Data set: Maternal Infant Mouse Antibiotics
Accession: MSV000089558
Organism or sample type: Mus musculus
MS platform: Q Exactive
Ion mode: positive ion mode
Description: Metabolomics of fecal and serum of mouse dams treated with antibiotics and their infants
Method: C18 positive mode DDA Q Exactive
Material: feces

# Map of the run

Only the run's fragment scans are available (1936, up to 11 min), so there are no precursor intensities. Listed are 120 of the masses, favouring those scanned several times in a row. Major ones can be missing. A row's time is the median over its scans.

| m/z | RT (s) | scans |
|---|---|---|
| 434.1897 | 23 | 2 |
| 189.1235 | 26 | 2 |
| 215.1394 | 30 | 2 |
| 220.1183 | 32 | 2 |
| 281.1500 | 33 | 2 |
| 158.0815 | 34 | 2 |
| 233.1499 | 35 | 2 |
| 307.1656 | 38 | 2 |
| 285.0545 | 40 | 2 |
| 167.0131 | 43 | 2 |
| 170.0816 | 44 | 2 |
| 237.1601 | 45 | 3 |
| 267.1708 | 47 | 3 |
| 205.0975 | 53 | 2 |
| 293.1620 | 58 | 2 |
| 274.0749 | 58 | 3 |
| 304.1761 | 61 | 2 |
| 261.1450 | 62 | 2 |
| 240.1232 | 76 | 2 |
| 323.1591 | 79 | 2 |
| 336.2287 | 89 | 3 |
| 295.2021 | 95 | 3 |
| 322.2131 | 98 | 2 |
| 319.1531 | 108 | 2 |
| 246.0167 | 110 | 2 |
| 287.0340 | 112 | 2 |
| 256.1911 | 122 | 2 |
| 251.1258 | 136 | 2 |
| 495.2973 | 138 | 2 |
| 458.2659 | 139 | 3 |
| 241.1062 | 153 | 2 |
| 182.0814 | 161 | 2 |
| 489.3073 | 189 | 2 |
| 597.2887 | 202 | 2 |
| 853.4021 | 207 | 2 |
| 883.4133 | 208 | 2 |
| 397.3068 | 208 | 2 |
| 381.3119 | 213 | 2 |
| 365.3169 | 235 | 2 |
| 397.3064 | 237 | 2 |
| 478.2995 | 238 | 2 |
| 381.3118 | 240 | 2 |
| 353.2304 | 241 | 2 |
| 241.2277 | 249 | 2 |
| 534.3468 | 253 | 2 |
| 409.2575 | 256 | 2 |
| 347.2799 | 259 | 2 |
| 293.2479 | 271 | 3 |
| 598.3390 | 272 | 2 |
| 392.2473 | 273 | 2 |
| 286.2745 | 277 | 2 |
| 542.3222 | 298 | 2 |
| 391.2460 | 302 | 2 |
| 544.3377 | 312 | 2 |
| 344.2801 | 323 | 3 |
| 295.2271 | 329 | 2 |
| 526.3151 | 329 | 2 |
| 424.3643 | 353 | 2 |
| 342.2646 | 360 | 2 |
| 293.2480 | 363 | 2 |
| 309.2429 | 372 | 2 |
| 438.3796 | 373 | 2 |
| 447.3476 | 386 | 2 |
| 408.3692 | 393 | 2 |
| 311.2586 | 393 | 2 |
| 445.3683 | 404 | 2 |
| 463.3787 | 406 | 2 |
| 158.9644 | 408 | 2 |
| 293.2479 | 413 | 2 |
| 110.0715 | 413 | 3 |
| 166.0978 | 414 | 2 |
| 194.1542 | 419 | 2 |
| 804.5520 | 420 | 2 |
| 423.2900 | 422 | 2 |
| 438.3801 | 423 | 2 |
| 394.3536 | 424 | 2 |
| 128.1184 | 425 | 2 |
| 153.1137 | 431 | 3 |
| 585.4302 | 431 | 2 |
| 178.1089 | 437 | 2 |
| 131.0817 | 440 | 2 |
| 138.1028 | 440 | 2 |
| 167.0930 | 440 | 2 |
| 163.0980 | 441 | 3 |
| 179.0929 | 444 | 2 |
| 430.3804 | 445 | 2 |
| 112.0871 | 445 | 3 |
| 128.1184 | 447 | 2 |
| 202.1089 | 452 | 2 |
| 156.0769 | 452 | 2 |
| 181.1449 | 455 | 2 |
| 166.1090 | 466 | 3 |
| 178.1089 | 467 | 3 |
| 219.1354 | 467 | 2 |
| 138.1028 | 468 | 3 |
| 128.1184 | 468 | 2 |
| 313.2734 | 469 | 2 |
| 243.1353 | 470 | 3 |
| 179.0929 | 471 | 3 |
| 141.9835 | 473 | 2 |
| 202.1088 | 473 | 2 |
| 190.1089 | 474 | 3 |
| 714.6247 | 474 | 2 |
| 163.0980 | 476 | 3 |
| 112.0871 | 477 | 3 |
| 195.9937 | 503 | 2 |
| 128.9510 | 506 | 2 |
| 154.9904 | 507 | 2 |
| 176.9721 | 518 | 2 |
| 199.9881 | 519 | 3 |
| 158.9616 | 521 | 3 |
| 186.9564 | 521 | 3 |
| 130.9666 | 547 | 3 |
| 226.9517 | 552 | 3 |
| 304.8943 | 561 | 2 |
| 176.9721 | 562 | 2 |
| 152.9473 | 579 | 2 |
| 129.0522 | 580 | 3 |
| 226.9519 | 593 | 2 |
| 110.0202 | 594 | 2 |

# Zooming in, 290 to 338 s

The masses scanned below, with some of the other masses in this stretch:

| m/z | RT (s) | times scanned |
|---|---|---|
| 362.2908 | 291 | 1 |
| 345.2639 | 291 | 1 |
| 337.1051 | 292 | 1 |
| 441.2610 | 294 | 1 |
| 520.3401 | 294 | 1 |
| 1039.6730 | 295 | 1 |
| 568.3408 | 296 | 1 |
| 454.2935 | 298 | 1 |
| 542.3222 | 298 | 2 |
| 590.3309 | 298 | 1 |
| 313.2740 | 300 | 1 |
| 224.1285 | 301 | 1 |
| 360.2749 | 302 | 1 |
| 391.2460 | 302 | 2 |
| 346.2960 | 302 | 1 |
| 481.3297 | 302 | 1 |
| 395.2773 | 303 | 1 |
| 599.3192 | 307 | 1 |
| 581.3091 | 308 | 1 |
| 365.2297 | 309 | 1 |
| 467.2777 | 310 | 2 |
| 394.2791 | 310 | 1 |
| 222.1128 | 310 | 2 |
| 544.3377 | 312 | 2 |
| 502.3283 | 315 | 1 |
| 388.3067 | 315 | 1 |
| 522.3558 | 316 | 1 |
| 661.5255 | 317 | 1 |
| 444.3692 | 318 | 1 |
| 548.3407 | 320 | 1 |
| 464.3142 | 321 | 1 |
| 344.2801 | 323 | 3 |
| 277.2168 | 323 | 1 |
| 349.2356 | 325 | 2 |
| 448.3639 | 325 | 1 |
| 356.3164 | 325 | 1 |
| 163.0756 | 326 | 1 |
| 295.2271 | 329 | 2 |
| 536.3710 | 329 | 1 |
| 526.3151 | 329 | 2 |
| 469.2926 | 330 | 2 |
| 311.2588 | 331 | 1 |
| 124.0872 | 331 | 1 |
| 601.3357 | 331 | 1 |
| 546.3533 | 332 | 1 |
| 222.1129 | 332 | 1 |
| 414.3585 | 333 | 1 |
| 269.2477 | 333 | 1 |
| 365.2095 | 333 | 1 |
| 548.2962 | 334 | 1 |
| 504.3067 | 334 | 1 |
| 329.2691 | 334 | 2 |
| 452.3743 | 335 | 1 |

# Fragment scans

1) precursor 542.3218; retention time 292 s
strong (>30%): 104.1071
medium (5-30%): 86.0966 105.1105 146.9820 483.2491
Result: C26H50NNaO7P+; most likely C26H50NO7P as [M+Na]+. No structure assigned. Class: Glycerophospholipids.
Fragment ions: m/z 483.2491 C23H41NaO7P+ loss of C3H9N; m/z 146.9820 C2H5NaO4P+; m/z 104.1071 C5H14NO+; m/z 86.0966 C5H12N+

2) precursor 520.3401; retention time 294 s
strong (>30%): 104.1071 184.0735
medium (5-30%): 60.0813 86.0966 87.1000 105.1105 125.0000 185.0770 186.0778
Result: Appears at about the same time as scan 1, and the two masses fit one molecule, C26H50NO7P, as [M+Na]+ there and [M+H]+ here. Level 3: LPC 18:2 | C26H50NO7P | [M+H]+. The chain is known only by its carbons and double bonds.
Fragment ions: m/z 184.0735 C5H15NO4P+; m/z 125.0000 C2H6O4P+; m/z 104.1071 C5H14NO+; m/z 86.0966 C5H12N+; m/z 60.0813 C3H10N+

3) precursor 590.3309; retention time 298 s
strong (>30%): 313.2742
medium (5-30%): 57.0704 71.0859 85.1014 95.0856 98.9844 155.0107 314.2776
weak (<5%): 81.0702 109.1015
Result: Best ion formula, uncertain: C25H53NO12P+. This ion alone may not settle the call.
Fragment ions: m/z 313.2742 C19H37O3+; m/z 155.0107 C3H8O5P+; m/z 109.1015 C8H13+; m/z 98.9844 H4O4P+; m/z 95.0856 C7H11+; m/z 85.1014 C6H13+; m/z 81.0702 C6H9+; m/z 71.0859 C5H11+; m/z 57.0704 C4H9+

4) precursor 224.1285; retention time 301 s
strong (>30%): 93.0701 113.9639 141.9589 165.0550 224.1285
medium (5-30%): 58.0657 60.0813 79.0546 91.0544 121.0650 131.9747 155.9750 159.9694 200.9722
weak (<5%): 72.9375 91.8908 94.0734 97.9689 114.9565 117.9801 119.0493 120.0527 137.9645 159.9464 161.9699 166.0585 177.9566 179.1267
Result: Composition C12H18NO3+; not identified further.
Fragment ions: m/z 224.1285 C12H18NO3+ precursor; m/z 165.0550 C9H9O3+ loss of C3H9N; m/z 121.0650 C8H9O+ loss of C4H9NO2; m/z 119.0493 C8H7O+ loss of C4H11NO2; m/z 93.0701 C7H9+ loss of C5H9NO3; m/z 91.0544 C7H7+ loss of C5H11NO3; m/z 79.0546 C6H7+ loss of C6H11NO3; m/z 60.0813 C3H10N+ loss of C9H8O3; m/z 58.0657 C3H8N+ loss of C9H10O3

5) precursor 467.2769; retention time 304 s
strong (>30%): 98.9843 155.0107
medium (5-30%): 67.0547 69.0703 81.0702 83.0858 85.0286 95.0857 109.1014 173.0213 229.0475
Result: Composition C22H44O8P+; not identified further. Class: Glycerophospholipids.
Fragment ions: m/z 229.0475 C6H14O7P+; m/z 173.0213 C3H10O6P+; m/z 155.0107 C3H8O5P+; m/z 109.1014 C8H13+; m/z 98.9843 H4O4P+; m/z 95.0857 C7H11+; m/z 85.0286 C4H5O2+; m/z 83.0858 C6H11+; m/z 81.0702 C6H9+; m/z 69.0703 C5H9+; m/z 67.0547 C5H7+

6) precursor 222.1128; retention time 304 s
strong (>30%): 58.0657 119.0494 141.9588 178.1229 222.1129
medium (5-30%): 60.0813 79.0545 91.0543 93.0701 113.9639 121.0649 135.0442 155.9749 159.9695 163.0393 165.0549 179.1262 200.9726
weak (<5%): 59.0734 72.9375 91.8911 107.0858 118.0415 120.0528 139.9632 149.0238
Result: Composition C12H16NO3+; not identified further.
Fragment ions: m/z 222.1129 C12H16NO3+ precursor; m/z 178.1229 C11H16NO+ loss of CO2; m/z 165.0549 C9H9O3+ loss of C3H7N; m/z 163.0393 C9H7O3+ loss of C3H9N; m/z 149.0238 C8H5O3+ loss of C4H11N; m/z 135.0442 C8H7O2+ loss of C4H9NO; m/z 121.0649 C8H9O+ loss of C4H7NO2; m/z 119.0494 C8H7O+ loss of C4H9NO2; m/z 107.0858 C8H11+ loss of C4H5NO3; m/z 93.0701 C7H9+ loss of C5H7NO3; m/z 91.0543 C7H7+ loss of C5H9NO3; m/z 79.0545 C6H7+ loss of C6H9NO3; m/z 60.0813 C3H10N+ loss of C9H6O3; m/z 58.0657 C3H8N+ loss of C9H8O3

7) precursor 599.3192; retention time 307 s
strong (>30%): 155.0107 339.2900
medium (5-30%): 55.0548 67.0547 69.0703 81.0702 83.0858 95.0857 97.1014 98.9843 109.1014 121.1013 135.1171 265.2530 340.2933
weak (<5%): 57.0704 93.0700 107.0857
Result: Lipid LPI 18:1 (C27H51O12P, [M+H]+); chains and positions are not fixed.
Fragment ions: m/z 339.2900 C21H39O3+; m/z 265.2530 C18H33O+; m/z 155.0107 C3H8O5P+; m/z 135.1171 C10H15+; m/z 109.1014 C8H13+; m/z 107.0857 C8H11+; m/z 98.9843 H4O4P+; m/z 97.1014 C7H13+; m/z 95.0857 C7H11+; m/z 93.0700 C7H9+; m/z 83.0858 C6H11+; m/z 81.0702 C6H9+; m/z 69.0703 C5H9+; m/z 67.0547 C5H7+; m/z 57.0704 C4H9+; m/z 55.0548 C4H7+

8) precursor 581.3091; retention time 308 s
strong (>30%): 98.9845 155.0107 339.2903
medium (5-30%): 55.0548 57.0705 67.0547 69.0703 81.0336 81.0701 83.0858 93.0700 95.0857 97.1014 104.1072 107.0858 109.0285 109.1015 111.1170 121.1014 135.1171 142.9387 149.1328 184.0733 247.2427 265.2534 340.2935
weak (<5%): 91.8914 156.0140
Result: Elutes with scan 7, and together they fit one molecule, C27H51O12P, as [M+H]+ there and [M+H-H2O]+ here. A weak lead: LPI 18:1, C27H51O12P, [M+H-H2O]+.
Fragment ions: m/z 339.2903 C21H39O3+; m/z 265.2534 C18H33O+; m/z 247.2427 C18H31+; m/z 155.0107 C3H8O5P+; m/z 149.1328 C11H17+; m/z 135.1171 C10H15+; m/z 111.1170 C8H15+; m/z 109.1015 C8H13+; m/z 109.0285 C6H5O2+; m/z 107.0858 C8H11+; m/z 98.9845 H4O4P+; m/z 97.1014 C7H13+; m/z 95.0857 C7H11+; m/z 93.0700 C7H9+; m/z 83.0858 C6H11+; m/z 81.0701 C6H9+; m/z 81.0336 C5H5O+; m/z 69.0703 C5H9+; m/z 67.0547 C5H7+; m/z 57.0705 C4H9+; m/z 55.0548 C4H7+

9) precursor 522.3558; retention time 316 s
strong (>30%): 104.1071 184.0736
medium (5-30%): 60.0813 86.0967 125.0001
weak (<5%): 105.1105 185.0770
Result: Fragments are those of a lysophosphatidylcholine. Mass fits LPC 18:1, C26H52NO7P, as [M+H]+.
Fragment ions: m/z 184.0736 C5H15NO4P+; m/z 125.0001 C2H6O4P+; m/z 104.1071 C5H14NO+; m/z 86.0967 C5H12N+; m/z 60.0813 C3H10N+

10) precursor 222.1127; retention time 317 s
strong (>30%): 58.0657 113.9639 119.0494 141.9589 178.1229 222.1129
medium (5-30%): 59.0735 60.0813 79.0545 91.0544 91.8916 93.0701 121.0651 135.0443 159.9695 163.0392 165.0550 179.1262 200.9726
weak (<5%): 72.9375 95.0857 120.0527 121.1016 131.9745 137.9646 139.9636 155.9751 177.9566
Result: Composition C12H16NO3+; not identified further.
Fragment ions: m/z 222.1129 C12H16NO3+ precursor; m/z 178.1229 C11H16NO+ loss of CO2; m/z 165.0550 C9H9O3+ loss of C3H7N; m/z 163.0392 C9H7O3+ loss of C3H9N; m/z 135.0443 C8H7O2+ loss of C4H9NO; m/z 121.0651 C8H9O+ loss of C4H7NO2; m/z 119.0494 C8H7O+ loss of C4H9NO2; m/z 95.0857 C7H11+ loss of C5H5NO3; m/z 93.0701 C7H9+ loss of C5H7NO3; m/z 91.0544 C7H7+ loss of C5H9NO3; m/z 79.0545 C6H7+ loss of C6H9NO3; m/z 60.0813 C3H10N+ loss of C9H6O3; m/z 58.0657 C3H8N+ loss of C9H8O3

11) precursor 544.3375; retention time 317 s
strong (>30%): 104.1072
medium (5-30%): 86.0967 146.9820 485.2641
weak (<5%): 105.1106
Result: Comes out with scan 9, and together they fit one molecule, C26H52NO7P, as [M+H]+ there and [M+Na]+ here. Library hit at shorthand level: LPC 18:1 | C26H52NO7P | [M+Na]+. Double-bond position and branching are not determined. Belongs to lysophosphatidylcholine.
Fragment ions: m/z 485.2641 C23H43NaO7P+ loss of C3H9N; m/z 146.9820 C2H5NaO4P+; m/z 104.1072 C5H14NO+; m/z 86.0967 C5H12N+

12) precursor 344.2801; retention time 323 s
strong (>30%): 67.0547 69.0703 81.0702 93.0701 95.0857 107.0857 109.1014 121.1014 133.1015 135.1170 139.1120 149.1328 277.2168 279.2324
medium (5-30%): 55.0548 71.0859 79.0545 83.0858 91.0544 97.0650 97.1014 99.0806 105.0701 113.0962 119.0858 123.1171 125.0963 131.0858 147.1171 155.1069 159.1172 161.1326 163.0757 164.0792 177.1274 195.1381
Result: Composition C19H38NO4+; not identified further.
Fragment ions: m/z 279.2324 C18H31O2+; m/z 277.2168 C18H29O2+; m/z 177.1274 C12H17O+; m/z 163.0757 C10H11O2+; m/z 161.1326 C12H17+; m/z 159.1172 C12H15+; m/z 155.1069 C9H15O2+ loss of C10H23NO2; m/z 149.1328 C11H17+; m/z 147.1171 C11H15+; m/z 139.1120 C9H15O+; m/z 135.1170 C10H15+; m/z 133.1015 C10H13+; m/z 131.0858 C10H11+; m/z 125.0963 C8H13O+; m/z 123.1171 C9H15+; m/z 119.0858 C9H11+; m/z 113.0962 C7H13O+; m/z 109.1014 C8H13+; m/z 107.0857 C8H11+; m/z 105.0701 C8H9+; m/z 99.0806 C6H11O+; m/z 97.1014 C7H13+; m/z 97.0650 C6H9O+; m/z 95.0857 C7H11+; m/z 93.0701 C7H9+; m/z 91.0544 C7H7+; m/z 83.0858 C6H11+; m/z 81.0702 C6H9+; m/z 79.0545 C6H7+; m/z 71.0859 C5H11+; m/z 69.0703 C5H9+; m/z 67.0547 C5H7+; m/z 55.0548 C4H7+

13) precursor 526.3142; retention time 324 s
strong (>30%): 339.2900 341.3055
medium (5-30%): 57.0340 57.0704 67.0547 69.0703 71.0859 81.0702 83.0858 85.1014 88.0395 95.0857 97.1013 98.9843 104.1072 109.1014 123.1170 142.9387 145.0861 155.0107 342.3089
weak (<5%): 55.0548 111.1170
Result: Composition C24H49NO9P+; not identified further. Class: Glycerophospholipids.
Fragment ions: m/z 341.3055 C21H41O3+ loss of C3H8NO6P; m/z 339.2900 C21H39O3+ loss of C3H10NO6P; m/z 155.0107 C3H8O5P+; m/z 145.0861 C7H13O3+; m/z 123.1170 C9H15+; m/z 111.1170 C8H15+; m/z 109.1014 C8H13+; m/z 104.1072 C5H14NO+; m/z 98.9843 H4O4P+; m/z 97.1013 C7H13+; m/z 95.0857 C7H11+; m/z 88.0395 C3H6NO2+; m/z 85.1014 C6H13+; m/z 83.0858 C6H11+; m/z 81.0702 C6H9+; m/z 71.0859 C5H11+; m/z 69.0703 C5H9+; m/z 67.0547 C5H7+; m/z 57.0704 C4H9+; m/z 57.0340 C3H5O+; m/z 55.0548 C4H7+

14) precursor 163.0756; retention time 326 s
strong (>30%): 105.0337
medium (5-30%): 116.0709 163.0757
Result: Composition C10H11O2+; not identified further.
Fragment ions: m/z 163.0757 C10H11O2+ precursor; m/z 105.0337 C7H5O+ loss of C3H6O
Ranked candidates for C10H10O2 [M+H]+: Benzoylacetone, CC(=O)CC(=O)c1ccccc1 0.48; Allyl benzoate, C=CCOC(=O)c1ccccc1 0.10; none of these 0.42

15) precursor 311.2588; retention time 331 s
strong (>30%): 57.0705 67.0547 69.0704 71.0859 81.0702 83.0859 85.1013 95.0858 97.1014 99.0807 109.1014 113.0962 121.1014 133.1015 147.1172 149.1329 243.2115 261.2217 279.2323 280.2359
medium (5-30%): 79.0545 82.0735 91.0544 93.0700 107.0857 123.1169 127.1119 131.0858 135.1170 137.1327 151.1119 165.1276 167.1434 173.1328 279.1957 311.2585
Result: Composition C19H35O3+; not identified further.
Fragment ions: m/z 311.2585 C19H35O3+ precursor; m/z 279.2323 C18H31O2+ loss of CH4O; m/z 261.2217 C18H29O+; m/z 243.2115 C18H27+; m/z 167.1434 C11H19O+ loss of C8H16O2; m/z 165.1276 C11H17O+ loss of C8H18O2; m/z 151.1119 C10H15O+ loss of C9H20O2; m/z 149.1329 C11H17+ loss of C8H18O3; m/z 147.1172 C11H15+; m/z 137.1327 C10H17+ loss of C9H18O3; m/z 135.1170 C10H15+ loss of C9H20O3; m/z 133.1015 C10H13+; m/z 131.0858 C10H11+; m/z 127.1119 C8H15O+ loss of C11H20O2; m/z 123.1169 C9H15+ loss of C10H20O3; m/z 113.0962 C7H13O+ loss of C12H22O2; m/z 109.1014 C8H13+; m/z 107.0857 C8H11+; m/z 99.0807 C6H11O+; m/z 97.1014 C7H13+; m/z 95.0858 C7H11+; m/z 93.0700 C7H9+; m/z 91.0544 C7H7+; m/z 85.1013 C6H13+; m/z 83.0859 C6H11+; m/z 81.0702 C6H9+; m/z 79.0545 C6H7+; m/z 71.0859 C5H11+; m/z 69.0704 C5H9+; m/z 67.0547 C5H7+; m/z 57.0705 C4H9+

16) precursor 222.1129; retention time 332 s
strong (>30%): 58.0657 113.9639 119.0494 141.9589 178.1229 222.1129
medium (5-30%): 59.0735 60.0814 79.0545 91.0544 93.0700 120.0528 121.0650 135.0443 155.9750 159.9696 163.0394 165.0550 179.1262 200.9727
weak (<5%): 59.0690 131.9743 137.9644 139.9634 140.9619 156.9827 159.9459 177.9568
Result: Composition C12H16NO3+; not identified further.
Fragment ions: m/z 222.1129 C12H16NO3+ precursor; m/z 178.1229 C11H16NO+ loss of CO2; m/z 165.0550 C9H9O3+ loss of C3H7N; m/z 163.0394 C9H7O3+ loss of C3H9N; m/z 135.0443 C8H7O2+ loss of C4H9NO; m/z 121.0650 C8H9O+ loss of C4H7NO2; m/z 119.0494 C8H7O+ loss of C4H9NO2; m/z 93.0700 C7H9+ loss of C5H7NO3; m/z 91.0544 C7H7+ loss of C5H9NO3; m/z 79.0545 C6H7+ loss of C6H9NO3; m/z 60.0814 C3H10N+ loss of C9H6O3; m/z 58.0657 C3H8N+ loss of C9H8O3

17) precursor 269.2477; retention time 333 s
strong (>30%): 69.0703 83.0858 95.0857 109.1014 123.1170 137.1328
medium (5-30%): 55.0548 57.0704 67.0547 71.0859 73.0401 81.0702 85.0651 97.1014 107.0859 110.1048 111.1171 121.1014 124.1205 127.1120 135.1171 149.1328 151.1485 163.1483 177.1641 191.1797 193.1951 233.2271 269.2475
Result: C17H33O2+; most likely C17H32O2 as [M+H]+. No structure assigned.
Fragment ions: m/z 269.2475 C17H33O2+ precursor; m/z 233.2271 C17H29+ loss of 2 H2O; m/z 193.1951 C14H25+ loss of C3H8O2; m/z 191.1797 C14H23+; m/z 151.1485 C11H19+ loss of C6H14O2; m/z 137.1328 C10H17+ loss of C7H16O2; m/z 135.1171 C10H15+; m/z 127.1120 C8H15O+ loss of C9H18O; m/z 123.1170 C9H15+ loss of C8H18O2; m/z 111.1171 C8H15+ loss of C9H18O2; m/z 109.1014 C8H13+ loss of C9H20O2; m/z 107.0859 C8H11+; m/z 97.1014 C7H13+ loss of C10H20O2; m/z 95.0857 C7H11+ loss of C10H22O2; m/z 85.0651 C5H9O+ loss of C12H24O; m/z 83.0858 C6H11+ loss of C11H22O2; m/z 81.0702 C6H9+ loss of C11H24O2; m/z 71.0859 C5H11+ loss of C12H22O2; m/z 69.0703 C5H9+; m/z 67.0547 C5H7+; m/z 57.0704 C4H9+; m/z 55.0548 C4H7+
Ranked candidates for C17H32O2 [M+H]+: CC(O)CC1C(C)(O)CCC2C(C)(C)CCCC21C 0.16; none of these 0.84

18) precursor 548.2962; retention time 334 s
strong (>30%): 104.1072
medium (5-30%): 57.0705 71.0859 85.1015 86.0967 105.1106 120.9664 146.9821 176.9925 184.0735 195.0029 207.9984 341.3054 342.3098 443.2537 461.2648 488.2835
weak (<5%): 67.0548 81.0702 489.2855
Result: A weak lead: LPS 18:0, C24H48NO9P, [M+Na]+.
Fragment ions: m/z 461.2648 C21H43NaO7P+ loss of C3H5NO2; m/z 443.2537 C21H41NaO6P+ loss of C3H7NO3; m/z 341.3054 C21H41O3+; m/z 207.9984 C3H8NNaO6P+; m/z 195.0029 C3H9NaO6P+; m/z 176.9925 C3H7NaO5P+; m/z 146.9821 C2H5NaO4P+; m/z 104.1072 C5H14NO+; m/z 86.0967 C5H12N+; m/z 85.1015 C6H13+; m/z 81.0702 C6H9+; m/z 71.0859 C5H11+; m/z 67.0548 C5H7+; m/z 57.0705 C4H9+

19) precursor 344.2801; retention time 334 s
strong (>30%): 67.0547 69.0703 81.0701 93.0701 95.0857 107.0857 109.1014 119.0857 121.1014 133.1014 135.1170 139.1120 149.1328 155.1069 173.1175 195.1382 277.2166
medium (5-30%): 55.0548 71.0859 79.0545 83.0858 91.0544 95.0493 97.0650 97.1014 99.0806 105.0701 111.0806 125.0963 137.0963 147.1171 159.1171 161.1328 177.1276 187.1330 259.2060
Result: C19H38NO4+; most likely C19H34O4 as [M+NH4]+. No structure assigned. Class: Fatty Acyls.
Fragment ions: m/z 277.2166 C18H29O2+; m/z 259.2060 C18H27O+; m/z 187.1330 C10H19O3+ loss of C9H19NO; m/z 177.1276 C12H17O+; m/z 173.1175 C9H17O3+ loss of C10H21NO; m/z 161.1328 C12H17+; m/z 159.1171 C12H15+; m/z 155.1069 C9H15O2+ loss of C10H23NO2; m/z 149.1328 C11H17+; m/z 147.1171 C11H15+; m/z 139.1120 C9H15O+; m/z 137.0963 C9H13O+; m/z 135.1170 C10H15+; m/z 133.1014 C10H13+; m/z 125.0963 C8H13O+; m/z 119.0857 C9H11+; m/z 111.0806 C7H11O+; m/z 109.1014 C8H13+; m/z 107.0857 C8H11+; m/z 105.0701 C8H9+; m/z 99.0806 C6H11O+; m/z 97.1014 C7H13+; m/z 97.0650 C6H9O+; m/z 95.0857 C7H11+; m/z 95.0493 C6H7O+; m/z 93.0701 C7H9+; m/z 91.0544 C7H7+; m/z 83.0858 C6H11+; m/z 81.0701 C6H9+; m/z 79.0545 C6H7+; m/z 71.0859 C5H11+; m/z 69.0703 C5H9+; m/z 67.0547 C5H7+; m/z 55.0548 C4H7+

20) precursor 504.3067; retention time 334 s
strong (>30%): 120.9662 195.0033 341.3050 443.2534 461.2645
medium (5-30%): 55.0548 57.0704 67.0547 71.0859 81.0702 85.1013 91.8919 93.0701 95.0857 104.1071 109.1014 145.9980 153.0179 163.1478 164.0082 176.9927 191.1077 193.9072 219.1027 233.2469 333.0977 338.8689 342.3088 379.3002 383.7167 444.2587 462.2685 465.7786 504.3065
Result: Level 3: C23H48NO7P | [M+Na]+ | LPE 18:0 or isomer. (lysophosphatidylethanolamine).
Fragment ions: m/z 504.3065 C23H48NNaO7P+ precursor; m/z 461.2645 C21H43NaO7P+ loss of C2H5N; m/z 443.2534 C21H41NaO6P+ loss of C2H7NO; m/z 341.3050 C21H41O3+ loss of C2H7NNaO4P; m/z 195.0033 C3H9NaO6P+; m/z 176.9927 C3H7NaO5P+; m/z 164.0082 C2H8NNaO4P+; m/z 145.9980 C2H6NNaO3P+; m/z 109.1014 C8H13+; m/z 95.0857 C7H11+

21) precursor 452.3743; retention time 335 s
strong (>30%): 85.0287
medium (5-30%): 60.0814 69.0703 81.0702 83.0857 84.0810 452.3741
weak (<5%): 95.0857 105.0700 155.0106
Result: Composition C27H50NO4+; not identified further. Class: Fatty Acyls.
Fragment ions: m/z 452.3741 C27H50NO4+ precursor; m/z 105.0700 C8H9+; m/z 95.0857 C7H11+; m/z 85.0287 C4H5O2+; m/z 84.0810 C5H10N+; m/z 83.0857 C6H11+; m/z 81.0702 C6H9+; m/z 69.0703 C5H9+; m/z 60.0814 C3H10N+

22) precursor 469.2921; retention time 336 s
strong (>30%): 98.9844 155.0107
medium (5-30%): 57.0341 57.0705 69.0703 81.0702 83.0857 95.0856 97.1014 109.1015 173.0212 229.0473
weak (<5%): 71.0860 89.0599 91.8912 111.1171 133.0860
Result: Lipid LPG O-16:1 (C22H45O8P, [M+H]+); chains and positions are not fixed.
Fragment ions: m/z 229.0473 C6H14O7P+; m/z 173.0212 C3H10O6P+; m/z 155.0107 C3H8O5P+; m/z 133.0860 C6H13O3+; m/z 111.1171 C8H15+; m/z 109.1015 C8H13+; m/z 98.9844 H4O4P+; m/z 97.1014 C7H13+; m/z 95.0856 C7H11+; m/z 89.0599 C4H9O2+; m/z 83.0857 C6H11+; m/z 81.0702 C6H9+; m/z 71.0860 C5H11+; m/z 69.0703 C5H9+; m/z 57.0705 C4H9+; m/z 57.0341 C3H5O+

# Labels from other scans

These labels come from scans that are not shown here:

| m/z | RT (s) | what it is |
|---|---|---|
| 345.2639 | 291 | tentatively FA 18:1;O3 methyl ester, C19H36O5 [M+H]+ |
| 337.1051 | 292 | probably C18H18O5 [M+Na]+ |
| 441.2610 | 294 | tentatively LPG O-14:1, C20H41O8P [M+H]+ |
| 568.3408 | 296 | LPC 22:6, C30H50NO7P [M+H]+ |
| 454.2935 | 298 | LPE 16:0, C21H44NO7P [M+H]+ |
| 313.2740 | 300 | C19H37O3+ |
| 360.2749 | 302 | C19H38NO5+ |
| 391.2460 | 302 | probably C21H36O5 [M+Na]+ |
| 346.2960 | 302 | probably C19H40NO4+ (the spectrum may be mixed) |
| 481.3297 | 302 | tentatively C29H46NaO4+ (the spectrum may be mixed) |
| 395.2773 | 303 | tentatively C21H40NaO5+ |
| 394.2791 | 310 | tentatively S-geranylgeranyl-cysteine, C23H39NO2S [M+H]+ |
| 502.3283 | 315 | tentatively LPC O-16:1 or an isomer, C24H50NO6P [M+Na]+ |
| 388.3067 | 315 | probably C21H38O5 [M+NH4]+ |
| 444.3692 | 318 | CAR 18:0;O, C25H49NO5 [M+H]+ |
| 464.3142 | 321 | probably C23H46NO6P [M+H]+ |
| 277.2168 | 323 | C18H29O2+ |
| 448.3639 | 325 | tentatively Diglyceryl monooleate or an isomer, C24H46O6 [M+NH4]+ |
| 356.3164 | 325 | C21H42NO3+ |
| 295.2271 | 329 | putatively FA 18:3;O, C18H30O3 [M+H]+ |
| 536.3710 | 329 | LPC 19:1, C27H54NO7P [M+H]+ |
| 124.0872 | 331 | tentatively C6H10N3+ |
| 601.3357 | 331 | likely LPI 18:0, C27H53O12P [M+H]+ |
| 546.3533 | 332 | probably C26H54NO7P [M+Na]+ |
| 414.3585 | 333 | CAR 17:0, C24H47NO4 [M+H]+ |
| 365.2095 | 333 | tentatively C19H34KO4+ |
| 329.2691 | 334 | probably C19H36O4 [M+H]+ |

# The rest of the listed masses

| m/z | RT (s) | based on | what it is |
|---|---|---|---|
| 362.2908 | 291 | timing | probably [M+NH4]+ of the molecule that gives 345.2639 (tentatively FA 18:1;O3 methyl ester) |
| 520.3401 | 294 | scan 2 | LPC 18:2, C26H50NO7P [M+H]+ |
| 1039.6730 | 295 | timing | probably [2M+H]+ of the molecule that gives 520.3401 (LPC 18:2) |
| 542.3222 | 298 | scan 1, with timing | probably [M+Na]+ of the molecule that gives 520.3401 (LPC 18:2) |
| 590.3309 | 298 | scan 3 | tentatively C25H53NO12P+ |
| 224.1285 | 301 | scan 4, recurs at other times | C12H18NO3+ (perhaps background, or a peak's tail) |
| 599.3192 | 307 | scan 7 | LPI 18:1, C27H51O12P [M+H]+ |
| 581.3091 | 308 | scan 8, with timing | probably [M+H-H2O]+ of the molecule that gives 599.3192 (LPI 18:1) |
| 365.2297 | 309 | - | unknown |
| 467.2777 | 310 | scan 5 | C22H44O8P+ |
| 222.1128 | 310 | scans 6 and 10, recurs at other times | C12H16NO3+ (perhaps background, or a peak's tail) |
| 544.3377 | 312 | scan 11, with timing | probably [M+Na]+ of the molecule that gives 522.3558 (LPC 18:1) |
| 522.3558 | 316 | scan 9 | LPC 18:1, C26H52NO7P [M+H]+ |
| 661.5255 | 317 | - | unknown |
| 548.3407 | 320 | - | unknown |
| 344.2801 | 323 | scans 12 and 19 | probably C19H34O4 [M+NH4]+ |
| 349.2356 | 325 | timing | probably [M+Na]+ of the molecule that gives 344.2801 (C19H34O4) |
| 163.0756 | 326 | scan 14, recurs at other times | C10H11O2+ (perhaps background, or a peak's tail) |
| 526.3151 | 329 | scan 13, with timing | probably [M+H]+ of the molecule that gives 548.2962 (tentatively LPS 18:0) |
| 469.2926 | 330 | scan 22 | LPG O-16:1, C22H45O8P [M+H]+ |
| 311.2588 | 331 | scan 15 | C19H35O3+ |
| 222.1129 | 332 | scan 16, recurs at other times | C12H16NO3+ (perhaps background, or a peak's tail) |
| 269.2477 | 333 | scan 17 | probably C17H32O2 [M+H]+ |
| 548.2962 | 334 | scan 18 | tentatively LPS 18:0, C24H48NO9P [M+Na]+ |
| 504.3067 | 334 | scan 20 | tentatively LPE 18:0 or an isomer, C23H48NO7P [M+Na]+ |
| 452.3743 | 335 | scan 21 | C27H50NO4+ |

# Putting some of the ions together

- At 291 s, 2 masses probably come from one molecule, tentatively FA 18:1;O3 methyl ester (C19H36O5): 345.2639 [M+H]+ and 362.2908 [M+NH4]+.
- At 294 s, 3 masses probably come from one molecule, LPC 18:2 (C26H50NO7P): 520.3401 [M+H]+, 542.3222 [M+Na]+ and 1039.6730 [2M+H]+.
- At 307 s, 2 masses probably come from one molecule, LPI 18:1 (C27H51O12P): 599.3192 [M+H]+ and 581.3091 [M+H-H2O]+.
- At 316 s, 2 masses probably come from one molecule, LPC 18:1 (C26H52NO7P): 522.3558 [M+H]+ and 544.3377 [M+Na]+.
- At 323 s, 2 masses probably come from one molecule, C19H34O4: 344.2801 [M+NH4]+ and 349.2356 [M+Na]+.
- At 334 s, 2 masses probably come from one molecule, tentatively LPS 18:0 (C24H48NO9P): 548.2962 [M+Na]+ and 526.3151 [M+H]+.